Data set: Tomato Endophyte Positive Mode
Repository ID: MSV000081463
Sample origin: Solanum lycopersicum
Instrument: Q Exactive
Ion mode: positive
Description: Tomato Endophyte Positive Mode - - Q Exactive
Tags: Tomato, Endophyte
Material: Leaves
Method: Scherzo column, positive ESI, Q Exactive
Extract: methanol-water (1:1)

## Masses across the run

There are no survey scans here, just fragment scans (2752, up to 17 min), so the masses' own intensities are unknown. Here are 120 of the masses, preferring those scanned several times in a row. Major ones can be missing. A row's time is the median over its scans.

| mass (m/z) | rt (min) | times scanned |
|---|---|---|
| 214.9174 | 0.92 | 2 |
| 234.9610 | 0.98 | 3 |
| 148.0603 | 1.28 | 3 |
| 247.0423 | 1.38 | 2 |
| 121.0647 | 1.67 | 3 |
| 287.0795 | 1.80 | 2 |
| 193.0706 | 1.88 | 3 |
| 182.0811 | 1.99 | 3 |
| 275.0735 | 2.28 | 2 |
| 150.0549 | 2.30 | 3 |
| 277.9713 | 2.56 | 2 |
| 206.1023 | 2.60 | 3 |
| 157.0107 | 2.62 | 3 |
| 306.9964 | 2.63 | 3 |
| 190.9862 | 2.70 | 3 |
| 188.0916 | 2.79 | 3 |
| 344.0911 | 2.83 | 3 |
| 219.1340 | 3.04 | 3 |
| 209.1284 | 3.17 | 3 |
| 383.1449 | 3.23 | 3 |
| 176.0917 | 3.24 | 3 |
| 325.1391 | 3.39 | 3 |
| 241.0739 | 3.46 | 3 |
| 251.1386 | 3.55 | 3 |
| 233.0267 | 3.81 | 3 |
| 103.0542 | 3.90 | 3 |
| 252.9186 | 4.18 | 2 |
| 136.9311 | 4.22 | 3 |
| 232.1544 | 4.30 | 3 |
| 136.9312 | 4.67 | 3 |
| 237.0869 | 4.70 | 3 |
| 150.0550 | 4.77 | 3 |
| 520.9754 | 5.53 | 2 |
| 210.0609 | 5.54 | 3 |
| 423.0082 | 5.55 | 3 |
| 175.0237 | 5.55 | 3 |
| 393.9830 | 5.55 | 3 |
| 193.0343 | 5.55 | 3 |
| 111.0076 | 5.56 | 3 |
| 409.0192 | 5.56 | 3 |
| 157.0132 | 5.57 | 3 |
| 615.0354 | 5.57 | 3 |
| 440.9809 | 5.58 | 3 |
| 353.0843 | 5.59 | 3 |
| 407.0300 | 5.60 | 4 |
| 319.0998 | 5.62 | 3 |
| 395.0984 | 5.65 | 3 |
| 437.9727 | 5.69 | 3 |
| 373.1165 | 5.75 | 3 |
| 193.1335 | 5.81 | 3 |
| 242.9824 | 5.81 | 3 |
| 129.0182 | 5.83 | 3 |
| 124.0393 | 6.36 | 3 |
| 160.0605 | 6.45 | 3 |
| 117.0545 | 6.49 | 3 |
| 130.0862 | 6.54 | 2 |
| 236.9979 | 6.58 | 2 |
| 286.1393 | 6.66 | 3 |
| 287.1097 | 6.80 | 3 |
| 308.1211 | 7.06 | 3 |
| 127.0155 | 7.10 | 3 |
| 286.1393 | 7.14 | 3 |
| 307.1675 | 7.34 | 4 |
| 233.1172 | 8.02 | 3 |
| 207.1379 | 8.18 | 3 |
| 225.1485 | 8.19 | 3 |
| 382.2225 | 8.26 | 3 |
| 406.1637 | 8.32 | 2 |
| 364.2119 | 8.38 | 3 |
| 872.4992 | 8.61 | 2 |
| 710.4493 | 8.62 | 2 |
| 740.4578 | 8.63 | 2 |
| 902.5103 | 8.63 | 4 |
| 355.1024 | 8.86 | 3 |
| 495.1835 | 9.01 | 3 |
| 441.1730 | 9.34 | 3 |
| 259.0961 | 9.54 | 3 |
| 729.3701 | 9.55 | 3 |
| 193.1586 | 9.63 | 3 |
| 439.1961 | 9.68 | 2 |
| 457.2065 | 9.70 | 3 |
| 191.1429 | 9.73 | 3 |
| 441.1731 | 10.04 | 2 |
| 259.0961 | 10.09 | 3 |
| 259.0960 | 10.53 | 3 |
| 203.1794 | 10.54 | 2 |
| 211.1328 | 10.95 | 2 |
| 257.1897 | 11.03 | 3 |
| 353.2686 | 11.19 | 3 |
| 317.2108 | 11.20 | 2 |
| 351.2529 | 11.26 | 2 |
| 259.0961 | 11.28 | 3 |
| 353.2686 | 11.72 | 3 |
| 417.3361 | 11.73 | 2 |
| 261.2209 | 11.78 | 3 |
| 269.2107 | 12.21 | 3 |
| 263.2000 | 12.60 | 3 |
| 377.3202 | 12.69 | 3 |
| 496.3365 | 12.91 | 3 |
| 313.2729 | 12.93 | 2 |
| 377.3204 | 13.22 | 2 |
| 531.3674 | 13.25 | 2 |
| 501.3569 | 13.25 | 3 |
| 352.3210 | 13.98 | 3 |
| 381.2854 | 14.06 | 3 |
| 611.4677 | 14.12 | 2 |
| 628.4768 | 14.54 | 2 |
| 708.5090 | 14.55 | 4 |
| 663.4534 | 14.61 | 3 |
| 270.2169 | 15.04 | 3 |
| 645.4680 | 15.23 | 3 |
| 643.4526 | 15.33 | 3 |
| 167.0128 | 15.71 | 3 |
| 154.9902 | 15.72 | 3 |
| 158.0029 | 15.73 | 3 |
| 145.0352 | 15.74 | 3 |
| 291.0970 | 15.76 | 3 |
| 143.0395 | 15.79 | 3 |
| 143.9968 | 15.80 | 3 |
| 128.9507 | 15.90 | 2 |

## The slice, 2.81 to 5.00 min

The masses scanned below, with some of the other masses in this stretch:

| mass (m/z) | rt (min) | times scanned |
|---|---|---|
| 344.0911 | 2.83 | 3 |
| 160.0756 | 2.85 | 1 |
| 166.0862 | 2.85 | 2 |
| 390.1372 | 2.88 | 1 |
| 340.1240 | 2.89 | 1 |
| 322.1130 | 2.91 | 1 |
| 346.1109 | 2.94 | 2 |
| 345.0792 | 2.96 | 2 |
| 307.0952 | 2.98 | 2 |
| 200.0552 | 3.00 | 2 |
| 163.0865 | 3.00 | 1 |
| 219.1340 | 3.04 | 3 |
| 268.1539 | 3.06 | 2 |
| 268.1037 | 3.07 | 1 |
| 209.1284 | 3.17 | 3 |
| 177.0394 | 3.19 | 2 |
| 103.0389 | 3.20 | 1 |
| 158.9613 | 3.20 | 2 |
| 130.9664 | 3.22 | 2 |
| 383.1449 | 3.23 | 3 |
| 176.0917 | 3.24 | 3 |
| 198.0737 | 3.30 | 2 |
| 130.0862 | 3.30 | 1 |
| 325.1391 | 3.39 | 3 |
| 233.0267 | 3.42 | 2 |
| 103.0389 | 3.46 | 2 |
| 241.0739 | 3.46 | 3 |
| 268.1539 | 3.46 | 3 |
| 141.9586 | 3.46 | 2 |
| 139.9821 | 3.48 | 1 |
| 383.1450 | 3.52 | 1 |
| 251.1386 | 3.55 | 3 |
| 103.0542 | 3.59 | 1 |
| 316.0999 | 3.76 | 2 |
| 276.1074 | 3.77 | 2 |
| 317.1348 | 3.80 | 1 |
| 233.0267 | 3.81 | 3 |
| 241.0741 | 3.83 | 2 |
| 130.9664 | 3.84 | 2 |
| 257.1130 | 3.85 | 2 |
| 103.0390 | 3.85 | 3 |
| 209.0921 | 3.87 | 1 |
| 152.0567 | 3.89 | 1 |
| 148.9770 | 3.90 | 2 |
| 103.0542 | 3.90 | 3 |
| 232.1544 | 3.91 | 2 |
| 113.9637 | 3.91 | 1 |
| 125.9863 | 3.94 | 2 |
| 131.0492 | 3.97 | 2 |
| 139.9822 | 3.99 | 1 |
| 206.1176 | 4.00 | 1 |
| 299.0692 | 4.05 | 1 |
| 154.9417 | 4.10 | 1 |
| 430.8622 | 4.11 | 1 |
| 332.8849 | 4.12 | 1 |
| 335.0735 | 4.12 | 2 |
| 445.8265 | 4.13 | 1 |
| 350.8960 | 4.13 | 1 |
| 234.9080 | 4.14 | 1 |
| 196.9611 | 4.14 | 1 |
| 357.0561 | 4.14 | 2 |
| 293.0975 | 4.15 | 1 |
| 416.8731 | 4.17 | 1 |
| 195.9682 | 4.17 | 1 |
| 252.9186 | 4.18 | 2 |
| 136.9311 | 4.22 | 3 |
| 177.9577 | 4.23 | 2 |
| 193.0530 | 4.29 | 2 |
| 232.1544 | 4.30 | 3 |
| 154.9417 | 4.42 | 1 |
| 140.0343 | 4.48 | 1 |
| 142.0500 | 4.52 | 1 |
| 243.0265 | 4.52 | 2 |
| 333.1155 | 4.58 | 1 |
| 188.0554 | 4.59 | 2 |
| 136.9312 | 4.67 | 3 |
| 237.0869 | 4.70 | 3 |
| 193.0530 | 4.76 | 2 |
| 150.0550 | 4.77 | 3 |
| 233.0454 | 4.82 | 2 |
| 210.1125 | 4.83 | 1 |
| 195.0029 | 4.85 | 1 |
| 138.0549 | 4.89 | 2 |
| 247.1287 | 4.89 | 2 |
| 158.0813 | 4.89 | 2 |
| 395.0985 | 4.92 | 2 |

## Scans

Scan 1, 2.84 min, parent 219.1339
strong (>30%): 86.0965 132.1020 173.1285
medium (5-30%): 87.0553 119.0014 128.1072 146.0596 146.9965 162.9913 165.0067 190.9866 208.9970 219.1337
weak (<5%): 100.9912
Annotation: Tentatively Serylleucine, CC(C)CC(NC(=O)C(N)CO)C(=O)O or a related isomer (C9H18N2O4, [M+H]+). Confidence 0.69. Likely class: Carboxylic acids and derivatives.
Peaks:
- 86.0965 C5H12N+
- 87.0553 C3H7N2O+
- 128.1072 C7H14NO+ loss of C2H5NO3
- 132.1020 C6H14NO2+ loss of C3H5NO2
- 173.1285 C8H17N2O2+ loss of CH2O2
- 219.1337 C9H19N2O4+ (precursor)

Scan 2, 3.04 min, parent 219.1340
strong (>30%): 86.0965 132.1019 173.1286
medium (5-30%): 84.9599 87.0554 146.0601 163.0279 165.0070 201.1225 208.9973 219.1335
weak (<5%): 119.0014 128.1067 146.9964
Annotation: Tentatively Serylleucine, CC(C)CC(NC(=O)C(N)CO)C(=O)O or a related isomer (C9H18N2O4, [M+H]+). Confidence 0.70. Likely class: Carboxylic acids and derivatives.
Peaks:
- 86.0965 C5H12N+
- 87.0554 C3H7N2O+
- 128.1067 C7H14NO+ loss of C2H5NO3
- 132.1019 C6H14NO2+ loss of C3H5NO2
- 173.1286 C8H17N2O2+ loss of CH2O2
- 201.1225 C9H17N2O3+ loss of H2O
- 219.1335 C9H19N2O4+ (precursor)

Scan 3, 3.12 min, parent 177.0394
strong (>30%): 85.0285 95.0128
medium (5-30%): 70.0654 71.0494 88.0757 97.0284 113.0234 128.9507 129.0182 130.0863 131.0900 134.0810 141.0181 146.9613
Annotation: Mass differences fit 2 H2O to 141.0181. Fragments with one fitting formula: 129.0182 C5H5O4+, 113.0234 C5H5O3+, 97.0284 C5H5O2+, 85.0285 C4H5O2+, 71.0494 C4H7O+.

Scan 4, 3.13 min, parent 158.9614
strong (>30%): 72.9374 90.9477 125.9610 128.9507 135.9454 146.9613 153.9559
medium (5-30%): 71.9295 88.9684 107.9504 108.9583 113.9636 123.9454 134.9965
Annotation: Likely salt cluster ion. Confidence 0.80.

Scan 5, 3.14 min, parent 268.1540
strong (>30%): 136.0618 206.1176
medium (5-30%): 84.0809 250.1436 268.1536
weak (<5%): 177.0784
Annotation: Best ion formula, uncertain: C14H22NO4+. Another ion of the same compound would help confirm this.

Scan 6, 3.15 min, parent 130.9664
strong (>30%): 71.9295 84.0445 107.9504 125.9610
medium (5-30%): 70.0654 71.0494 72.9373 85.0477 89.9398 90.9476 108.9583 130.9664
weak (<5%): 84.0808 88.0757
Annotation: Probably not a sample metabolite as such: iron adduct ion, FeC2H5NO2+. Confidence 0.97.

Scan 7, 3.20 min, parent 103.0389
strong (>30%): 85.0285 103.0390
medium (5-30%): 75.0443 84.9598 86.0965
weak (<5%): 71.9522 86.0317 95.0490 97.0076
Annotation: Mass differences fit H2O to 85.0285, CO to 75.0443. Fragments with one fitting formula: 85.0285 C4H5O2+, 75.0443 C3H7O2+.

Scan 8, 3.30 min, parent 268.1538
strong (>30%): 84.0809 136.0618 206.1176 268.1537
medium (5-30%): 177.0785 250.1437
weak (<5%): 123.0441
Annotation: Best ion formula, uncertain: C14H22NO4+. Confidence 0.67.
Peaks:
- 84.0809 C5H10N+
- 206.1176 C12H16NO2+ loss of C2H6O2
- 250.1437 C14H20NO3+ loss of H2O
- 268.1537 C14H22NO4+ (precursor)

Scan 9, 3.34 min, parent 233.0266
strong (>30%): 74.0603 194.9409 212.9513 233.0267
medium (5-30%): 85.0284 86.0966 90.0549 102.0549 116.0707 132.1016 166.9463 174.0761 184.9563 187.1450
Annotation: No confident match or formula.

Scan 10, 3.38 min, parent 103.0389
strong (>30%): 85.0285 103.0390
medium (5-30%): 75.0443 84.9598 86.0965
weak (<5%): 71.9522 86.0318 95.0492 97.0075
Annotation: Mass differences fit H2O to 85.0285, CO to 75.0443. Fragments with one fitting formula: 85.0285 C4H5O2+, 75.0443 C3H7O2+.

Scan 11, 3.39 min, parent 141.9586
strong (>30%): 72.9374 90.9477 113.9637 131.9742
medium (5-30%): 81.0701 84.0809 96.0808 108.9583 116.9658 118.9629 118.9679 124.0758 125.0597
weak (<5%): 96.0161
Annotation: Likely inorganic or metal-containing ion. Confidence 0.80.

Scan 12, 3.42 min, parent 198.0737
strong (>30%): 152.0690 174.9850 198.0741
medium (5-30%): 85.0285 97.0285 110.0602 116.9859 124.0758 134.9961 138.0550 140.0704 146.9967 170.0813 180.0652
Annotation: Best ion formula, uncertain: C7H13NNaO4+. This scan alone may not settle the call. Confidence 0.90.
Peaks:
- 85.0285 C4H5O2+
- 97.0285 C5H5O2+
- 110.0602 C6H8NO+
- 124.0758 C7H10NO+
- 138.0550 C7H8NO2+
- 140.0704 C7H10NO2+
- 152.0690 C6H11NNaO2+ loss of CH2O2
- 198.0741 C7H13NNaO4+ (precursor)
Chance of each structure for C7H13NO4 [M+Na]+:
- 2-aminoheptanedioic acid, NC(CCCCC(=O)O)C(=O)O: 0.09
- 2-[[(1R)-1-carboxyethyl]amino]butanoic acid, CCC(NC(C)C(=O)O)C(=O)O: 0.03
- other: 0.88

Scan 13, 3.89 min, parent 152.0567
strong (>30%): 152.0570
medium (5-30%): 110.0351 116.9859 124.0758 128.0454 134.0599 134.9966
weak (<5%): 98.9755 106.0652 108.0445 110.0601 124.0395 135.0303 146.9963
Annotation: The ion is C5H6N5O+.

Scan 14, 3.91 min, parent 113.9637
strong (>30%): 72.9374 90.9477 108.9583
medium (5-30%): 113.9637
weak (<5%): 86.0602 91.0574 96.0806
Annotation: Probably not a sample metabolite as such: iron adduct ion, FeC2H4NO+. Confidence 0.97.

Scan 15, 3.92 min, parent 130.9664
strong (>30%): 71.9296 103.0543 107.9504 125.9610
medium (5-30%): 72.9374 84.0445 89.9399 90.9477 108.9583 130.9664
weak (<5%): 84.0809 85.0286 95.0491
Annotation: Probably not a sample metabolite as such: iron adduct ion, FeC2H5NO2+. Confidence 0.97.

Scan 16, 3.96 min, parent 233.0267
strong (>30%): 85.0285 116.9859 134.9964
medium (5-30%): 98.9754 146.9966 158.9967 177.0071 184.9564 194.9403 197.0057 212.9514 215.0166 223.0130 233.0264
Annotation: Ion C6H10NaO8+, likely [M+Na]+ of C6H10O8; structure open. Some main peaks are unassigned, so the spectrum may be mixed.

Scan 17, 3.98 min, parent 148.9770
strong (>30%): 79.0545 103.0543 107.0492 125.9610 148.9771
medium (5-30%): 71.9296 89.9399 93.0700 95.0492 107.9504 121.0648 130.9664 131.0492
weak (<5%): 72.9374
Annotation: Probably not a sample metabolite as such: iron adduct ion, FeC2H7NO3+. Confidence 0.97.

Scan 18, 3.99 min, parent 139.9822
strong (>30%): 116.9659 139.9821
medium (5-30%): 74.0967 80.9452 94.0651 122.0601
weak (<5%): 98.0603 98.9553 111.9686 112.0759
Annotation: Likely inorganic or metal-containing ion. This scan alone may not settle the call. Confidence 0.78.

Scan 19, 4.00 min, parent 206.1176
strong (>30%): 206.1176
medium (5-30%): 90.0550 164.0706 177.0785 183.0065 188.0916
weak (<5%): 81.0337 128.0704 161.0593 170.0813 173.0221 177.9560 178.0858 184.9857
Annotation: Ion C12H16NO2+, likely [M+H]+ of C12H15NO2; structure open. Confidence 0.79.
Peaks:
- 81.0337 C5H5O+
- 90.0550 C3H8NO2+
- 128.0704 C6H10NO2+ loss of C6H6
- 161.0593 C10H9O2+ loss of C2H7N
- 164.0706 C9H10NO2+ loss of C3H6
- 177.0785 C10H11NO2+•
- 178.0858 C10H12NO2+ loss of C2H4
- 206.1176 C12H16NO2+ (precursor)

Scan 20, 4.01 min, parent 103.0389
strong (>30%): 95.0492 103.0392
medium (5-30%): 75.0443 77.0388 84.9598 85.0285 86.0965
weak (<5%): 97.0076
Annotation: Mass differences fit H2O to 85.0285. Fragments with one fitting formula: 85.0285 C4H5O2+, 75.0443 C3H7O2+.

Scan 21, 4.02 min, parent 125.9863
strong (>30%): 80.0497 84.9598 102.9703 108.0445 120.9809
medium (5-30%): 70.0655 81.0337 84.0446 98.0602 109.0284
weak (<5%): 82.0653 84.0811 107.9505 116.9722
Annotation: Probably not a sample metabolite as such: calcium adduct ion, CaC3H4NO2+. Confidence 0.65.

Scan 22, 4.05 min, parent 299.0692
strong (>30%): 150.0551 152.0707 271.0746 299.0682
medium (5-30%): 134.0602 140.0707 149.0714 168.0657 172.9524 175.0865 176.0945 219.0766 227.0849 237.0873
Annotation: Mass differences fit CO to 271.0746. Candidate ion formulas, none certain: C12H15N2O5S+, score 0.77. If right, neutral C12H14N2O5S, [M+H]+. Under C12H15N2O5S+: assigned ions: 271.0746 C11H15N2O4S+, 237.0873 C11H13N2O4+, 227.0849 C10H15N2O2S+, 219.0766 C11H11N2O3+, 175.0865 C10H11N2O+, 168.0657 C8H10NO3+, 152.0707 C8H10NO2+, 150.0551 C8H8NO2+, 149.0714 C8H9N2O+, 140.0707 C7H10NO2+, 134.0602 C8H8NO+.

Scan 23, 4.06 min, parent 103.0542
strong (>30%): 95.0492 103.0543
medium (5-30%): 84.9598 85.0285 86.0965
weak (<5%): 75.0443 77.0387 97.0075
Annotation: No confident match or formula.

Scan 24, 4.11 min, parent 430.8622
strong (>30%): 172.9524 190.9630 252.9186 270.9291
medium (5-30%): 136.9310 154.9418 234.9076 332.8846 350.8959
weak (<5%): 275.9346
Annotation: Likely inorganic or metal-containing ion. Confidence 0.80.

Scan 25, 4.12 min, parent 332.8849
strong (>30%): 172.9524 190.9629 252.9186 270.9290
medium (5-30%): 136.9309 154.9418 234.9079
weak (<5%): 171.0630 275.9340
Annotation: Likely inorganic or metal-containing ion. Confidence 0.80.

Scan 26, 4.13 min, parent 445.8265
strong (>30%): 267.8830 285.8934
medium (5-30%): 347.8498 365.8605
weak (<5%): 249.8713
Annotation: Likely inorganic or metal-containing ion. Confidence 0.80.

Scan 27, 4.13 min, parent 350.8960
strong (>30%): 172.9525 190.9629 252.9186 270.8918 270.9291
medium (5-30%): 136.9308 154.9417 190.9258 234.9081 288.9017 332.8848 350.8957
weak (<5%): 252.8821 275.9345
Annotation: Likely inorganic or metal-containing ion. Confidence 0.80.

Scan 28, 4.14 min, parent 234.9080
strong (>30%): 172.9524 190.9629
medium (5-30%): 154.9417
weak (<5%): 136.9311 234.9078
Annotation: Likely inorganic or metal-containing ion. Confidence 0.80.

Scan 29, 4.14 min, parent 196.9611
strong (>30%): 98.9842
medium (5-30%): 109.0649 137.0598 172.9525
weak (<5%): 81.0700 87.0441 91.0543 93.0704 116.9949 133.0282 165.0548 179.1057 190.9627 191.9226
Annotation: Possibly a dimer of the ion at 98.9842. Mass differences fit H3PO4 to 98.9842.

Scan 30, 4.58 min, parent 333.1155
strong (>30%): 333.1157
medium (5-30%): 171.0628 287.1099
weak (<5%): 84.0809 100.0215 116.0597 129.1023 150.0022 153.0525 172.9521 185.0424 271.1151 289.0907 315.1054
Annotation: Mass differences fit H2O to 315.1054, CH2O2 to 287.1099, C6H10O5 to 171.0628, C6H12O6 to 153.0525. Fragments with one fitting formula: 129.1023 C6H13N2O+, 84.0809 C5H10N+. Commonly read as 84.0809 (lysine or pipecolate immonium), though other structures fit.

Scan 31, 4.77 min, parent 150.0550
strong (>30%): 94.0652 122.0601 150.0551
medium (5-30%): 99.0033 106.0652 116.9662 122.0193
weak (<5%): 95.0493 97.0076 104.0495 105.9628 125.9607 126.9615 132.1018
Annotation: Best ion formula, uncertain: C8H8NO2+. May be an in-source fragment. Confidence 0.61.
Peaks:
- 94.0652 C6H8N+ loss of C2O2
- 95.0493 C6H7O+ loss of C2HNO
- 104.0495 C7H6N+ loss of CH2O2
- 106.0652 C7H8N+ loss of CO2
- 122.0601 C7H8NO+ loss of CO
- 150.0551 C8H8NO2+ (precursor)

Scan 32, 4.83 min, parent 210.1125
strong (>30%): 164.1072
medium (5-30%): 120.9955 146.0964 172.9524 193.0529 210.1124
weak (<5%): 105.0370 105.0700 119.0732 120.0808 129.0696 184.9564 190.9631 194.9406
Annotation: [M+H]+ of C11H15NO3; best candidate, uncertain: 2-(2-hydroxyethylamino)-3-phenylpropanoic acid, O=C(O)C(Cc1ccccc1)NCCO. Confidence 0.64. Likely class: Carboxylic acids and derivatives.
Peaks:
- 105.0700 C8H9+
- 120.0808 C8H10N+ loss of C3H6O3
- 146.0964 C10H12N+ loss of CH2O2 + H2O
- 164.1072 C10H14NO+ loss of CH2O2
- 210.1124 C11H16NO3+ (precursor)
Chance of each structure for C11H15NO3 [M+H]+:
- 2-(2-hydroxyethylamino)-3-phenylpropanoic acid, O=C(O)C(Cc1ccccc1)NCCO: 0.64
- other: 0.36

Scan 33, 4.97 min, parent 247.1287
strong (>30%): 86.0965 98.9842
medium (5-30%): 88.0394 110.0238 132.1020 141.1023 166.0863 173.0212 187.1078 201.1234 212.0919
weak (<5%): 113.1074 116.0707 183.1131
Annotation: Tentatively aspartylleucine, CC(C)CC(NC(=O)C(N)CC(=O)O)C(=O)O or a related isomer (C10H18N2O5, [M+H]+). Confidence 0.60.
Peaks:
- 86.0965 C5H12N+
- 88.0394 C3H6NO2+
- 110.0238 C5H4NO2+
- 113.1074 C6H13N2+
- 116.0707 C5H10NO2+
- 132.1020 C6H14NO2+
- 141.1023 C7H13N2O+
- 166.0863 C9H12NO2+
- 183.1131 C9H15N2O2+ loss of CH2O2 + H2O
- 187.1078 C8H15N2O3+ loss of C2H4O2
- 201.1234 C9H17N2O3+ loss of CH2O2
- 212.0919 C10H14NO4+ loss of H2O + NH3

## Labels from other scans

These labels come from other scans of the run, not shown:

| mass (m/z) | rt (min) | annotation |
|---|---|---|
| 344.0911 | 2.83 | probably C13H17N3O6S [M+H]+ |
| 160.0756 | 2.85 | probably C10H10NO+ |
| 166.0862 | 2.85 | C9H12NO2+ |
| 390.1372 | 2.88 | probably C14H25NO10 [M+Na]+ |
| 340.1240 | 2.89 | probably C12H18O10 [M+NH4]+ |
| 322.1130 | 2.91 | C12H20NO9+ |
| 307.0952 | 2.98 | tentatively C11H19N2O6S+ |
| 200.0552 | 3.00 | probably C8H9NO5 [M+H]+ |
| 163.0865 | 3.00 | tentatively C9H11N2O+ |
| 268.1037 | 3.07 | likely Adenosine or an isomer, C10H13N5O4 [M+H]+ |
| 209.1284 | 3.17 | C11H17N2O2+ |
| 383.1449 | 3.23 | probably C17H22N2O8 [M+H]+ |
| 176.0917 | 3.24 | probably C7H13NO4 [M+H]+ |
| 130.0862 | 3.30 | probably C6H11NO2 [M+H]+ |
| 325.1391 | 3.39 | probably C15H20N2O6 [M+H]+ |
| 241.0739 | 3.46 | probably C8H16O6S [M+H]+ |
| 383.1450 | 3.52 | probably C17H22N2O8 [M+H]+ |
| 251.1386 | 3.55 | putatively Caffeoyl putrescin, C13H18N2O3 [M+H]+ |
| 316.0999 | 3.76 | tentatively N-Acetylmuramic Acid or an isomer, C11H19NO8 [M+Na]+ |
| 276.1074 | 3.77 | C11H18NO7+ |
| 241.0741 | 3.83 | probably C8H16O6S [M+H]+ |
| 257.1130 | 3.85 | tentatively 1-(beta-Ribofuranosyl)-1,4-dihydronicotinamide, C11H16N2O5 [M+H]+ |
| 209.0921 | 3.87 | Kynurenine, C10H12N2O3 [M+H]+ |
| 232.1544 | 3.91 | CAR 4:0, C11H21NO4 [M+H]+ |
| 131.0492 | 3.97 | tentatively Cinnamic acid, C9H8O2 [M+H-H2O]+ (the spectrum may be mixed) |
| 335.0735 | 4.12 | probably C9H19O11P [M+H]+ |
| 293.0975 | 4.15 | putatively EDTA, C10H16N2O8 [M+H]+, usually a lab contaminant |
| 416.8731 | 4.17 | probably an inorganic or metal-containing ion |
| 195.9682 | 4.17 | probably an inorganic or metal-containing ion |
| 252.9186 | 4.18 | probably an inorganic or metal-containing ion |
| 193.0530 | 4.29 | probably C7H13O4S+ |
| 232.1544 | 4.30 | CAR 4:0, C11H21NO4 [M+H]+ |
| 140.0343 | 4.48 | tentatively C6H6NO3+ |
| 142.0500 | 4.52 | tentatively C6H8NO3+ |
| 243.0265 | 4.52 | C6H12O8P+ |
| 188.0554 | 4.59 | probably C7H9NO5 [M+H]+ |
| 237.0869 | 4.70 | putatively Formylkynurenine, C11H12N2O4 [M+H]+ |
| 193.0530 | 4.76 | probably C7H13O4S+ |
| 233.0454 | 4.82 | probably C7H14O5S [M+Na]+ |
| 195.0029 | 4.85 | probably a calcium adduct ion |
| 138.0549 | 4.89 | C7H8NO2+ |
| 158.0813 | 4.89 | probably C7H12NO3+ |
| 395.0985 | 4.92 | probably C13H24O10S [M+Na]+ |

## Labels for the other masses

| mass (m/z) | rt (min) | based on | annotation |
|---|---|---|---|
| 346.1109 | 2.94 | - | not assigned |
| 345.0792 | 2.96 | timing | probably [M+Na]+ of the molecule that gives 340.1240 (C12H18O10) |
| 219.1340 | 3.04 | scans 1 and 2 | tentatively Serylleucine or an isomer, C9H18N2O4 [M+H]+ |
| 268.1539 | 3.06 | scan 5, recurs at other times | tentatively C14H22NO4+ (perhaps background, or a peak's tail) |
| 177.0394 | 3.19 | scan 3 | not assigned |
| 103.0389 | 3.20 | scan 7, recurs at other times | not assigned (perhaps background, or a peak's tail) |
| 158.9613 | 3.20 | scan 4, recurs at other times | probably a salt cluster ion (perhaps background, or a peak's tail) |
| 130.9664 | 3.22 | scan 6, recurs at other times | probably an iron adduct ion (perhaps background, or a peak's tail) |
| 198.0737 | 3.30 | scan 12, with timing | probably [M+Na]+ of the molecule that gives 176.0917 (C7H13NO4) |
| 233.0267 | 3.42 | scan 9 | not assigned |
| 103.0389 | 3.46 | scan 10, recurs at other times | not assigned (perhaps background, or a peak's tail) |
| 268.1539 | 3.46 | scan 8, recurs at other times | tentatively C14H22NO4+ (perhaps background, or a peak's tail) |
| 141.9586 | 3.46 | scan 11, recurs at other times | probably an inorganic or metal-containing ion (perhaps background, or a peak's tail) |
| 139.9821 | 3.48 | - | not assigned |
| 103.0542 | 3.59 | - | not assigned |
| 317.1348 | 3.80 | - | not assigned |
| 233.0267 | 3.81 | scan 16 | probably C6H10O8 [M+Na]+ (the spectrum may be mixed) |
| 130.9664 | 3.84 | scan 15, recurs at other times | probably an iron adduct ion (perhaps background, or a peak's tail) |
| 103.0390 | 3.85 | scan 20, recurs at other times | not assigned (perhaps background, or a peak's tail) |
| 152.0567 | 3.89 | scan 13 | probably C5H6N5O+ |
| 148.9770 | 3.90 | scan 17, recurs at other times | probably an iron adduct ion (perhaps background, or a peak's tail) |
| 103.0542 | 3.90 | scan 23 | not assigned |
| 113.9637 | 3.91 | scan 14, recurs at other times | probably an iron adduct ion (perhaps background, or a peak's tail) |
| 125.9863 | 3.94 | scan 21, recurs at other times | probably a calcium adduct ion (perhaps background, or a peak's tail) |
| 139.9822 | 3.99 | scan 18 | probably an inorganic or metal-containing ion |
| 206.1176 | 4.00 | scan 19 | probably C12H15NO2 [M+H]+ |
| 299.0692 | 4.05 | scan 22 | not assigned |
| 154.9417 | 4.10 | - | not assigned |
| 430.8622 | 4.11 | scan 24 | probably an inorganic or metal-containing ion |
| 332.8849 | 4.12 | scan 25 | probably an inorganic or metal-containing ion |
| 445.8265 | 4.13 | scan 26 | probably an inorganic or metal-containing ion |
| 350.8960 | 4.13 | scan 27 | probably an inorganic or metal-containing ion |
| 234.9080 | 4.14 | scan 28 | probably an inorganic or metal-containing ion |
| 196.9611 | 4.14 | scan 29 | not assigned |
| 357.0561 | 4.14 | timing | probably [M+Na]+ of the molecule that gives 335.0735 (C9H19O11P) |
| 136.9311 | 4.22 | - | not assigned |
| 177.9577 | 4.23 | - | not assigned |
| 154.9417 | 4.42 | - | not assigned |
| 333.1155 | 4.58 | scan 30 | not assigned |
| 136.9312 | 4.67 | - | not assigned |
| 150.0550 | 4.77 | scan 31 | tentatively C8H8NO2+ |
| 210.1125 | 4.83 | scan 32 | tentatively 2-(2-hydroxyethylamino)-3-phenylpropanoic acid, C11H15NO3 [M+H]+ |
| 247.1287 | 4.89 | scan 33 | tentatively aspartylleucine or an isomer, C10H18N2O5 [M+H]+ |

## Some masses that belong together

- At 2.89 min, 2 masses probably come from one molecule, C12H18O10: 340.1240 [M+NH4]+ and 345.0792 [M+Na]+.
- At 3.24 min, 2 masses probably come from one molecule, C7H13NO4: 176.0917 [M+H]+ and 198.0737 [M+Na]+.
- At 4.12 min, 2 masses probably come from one molecule, C9H19O11P: 335.0735 [M+H]+ and 357.0561 [M+Na]+.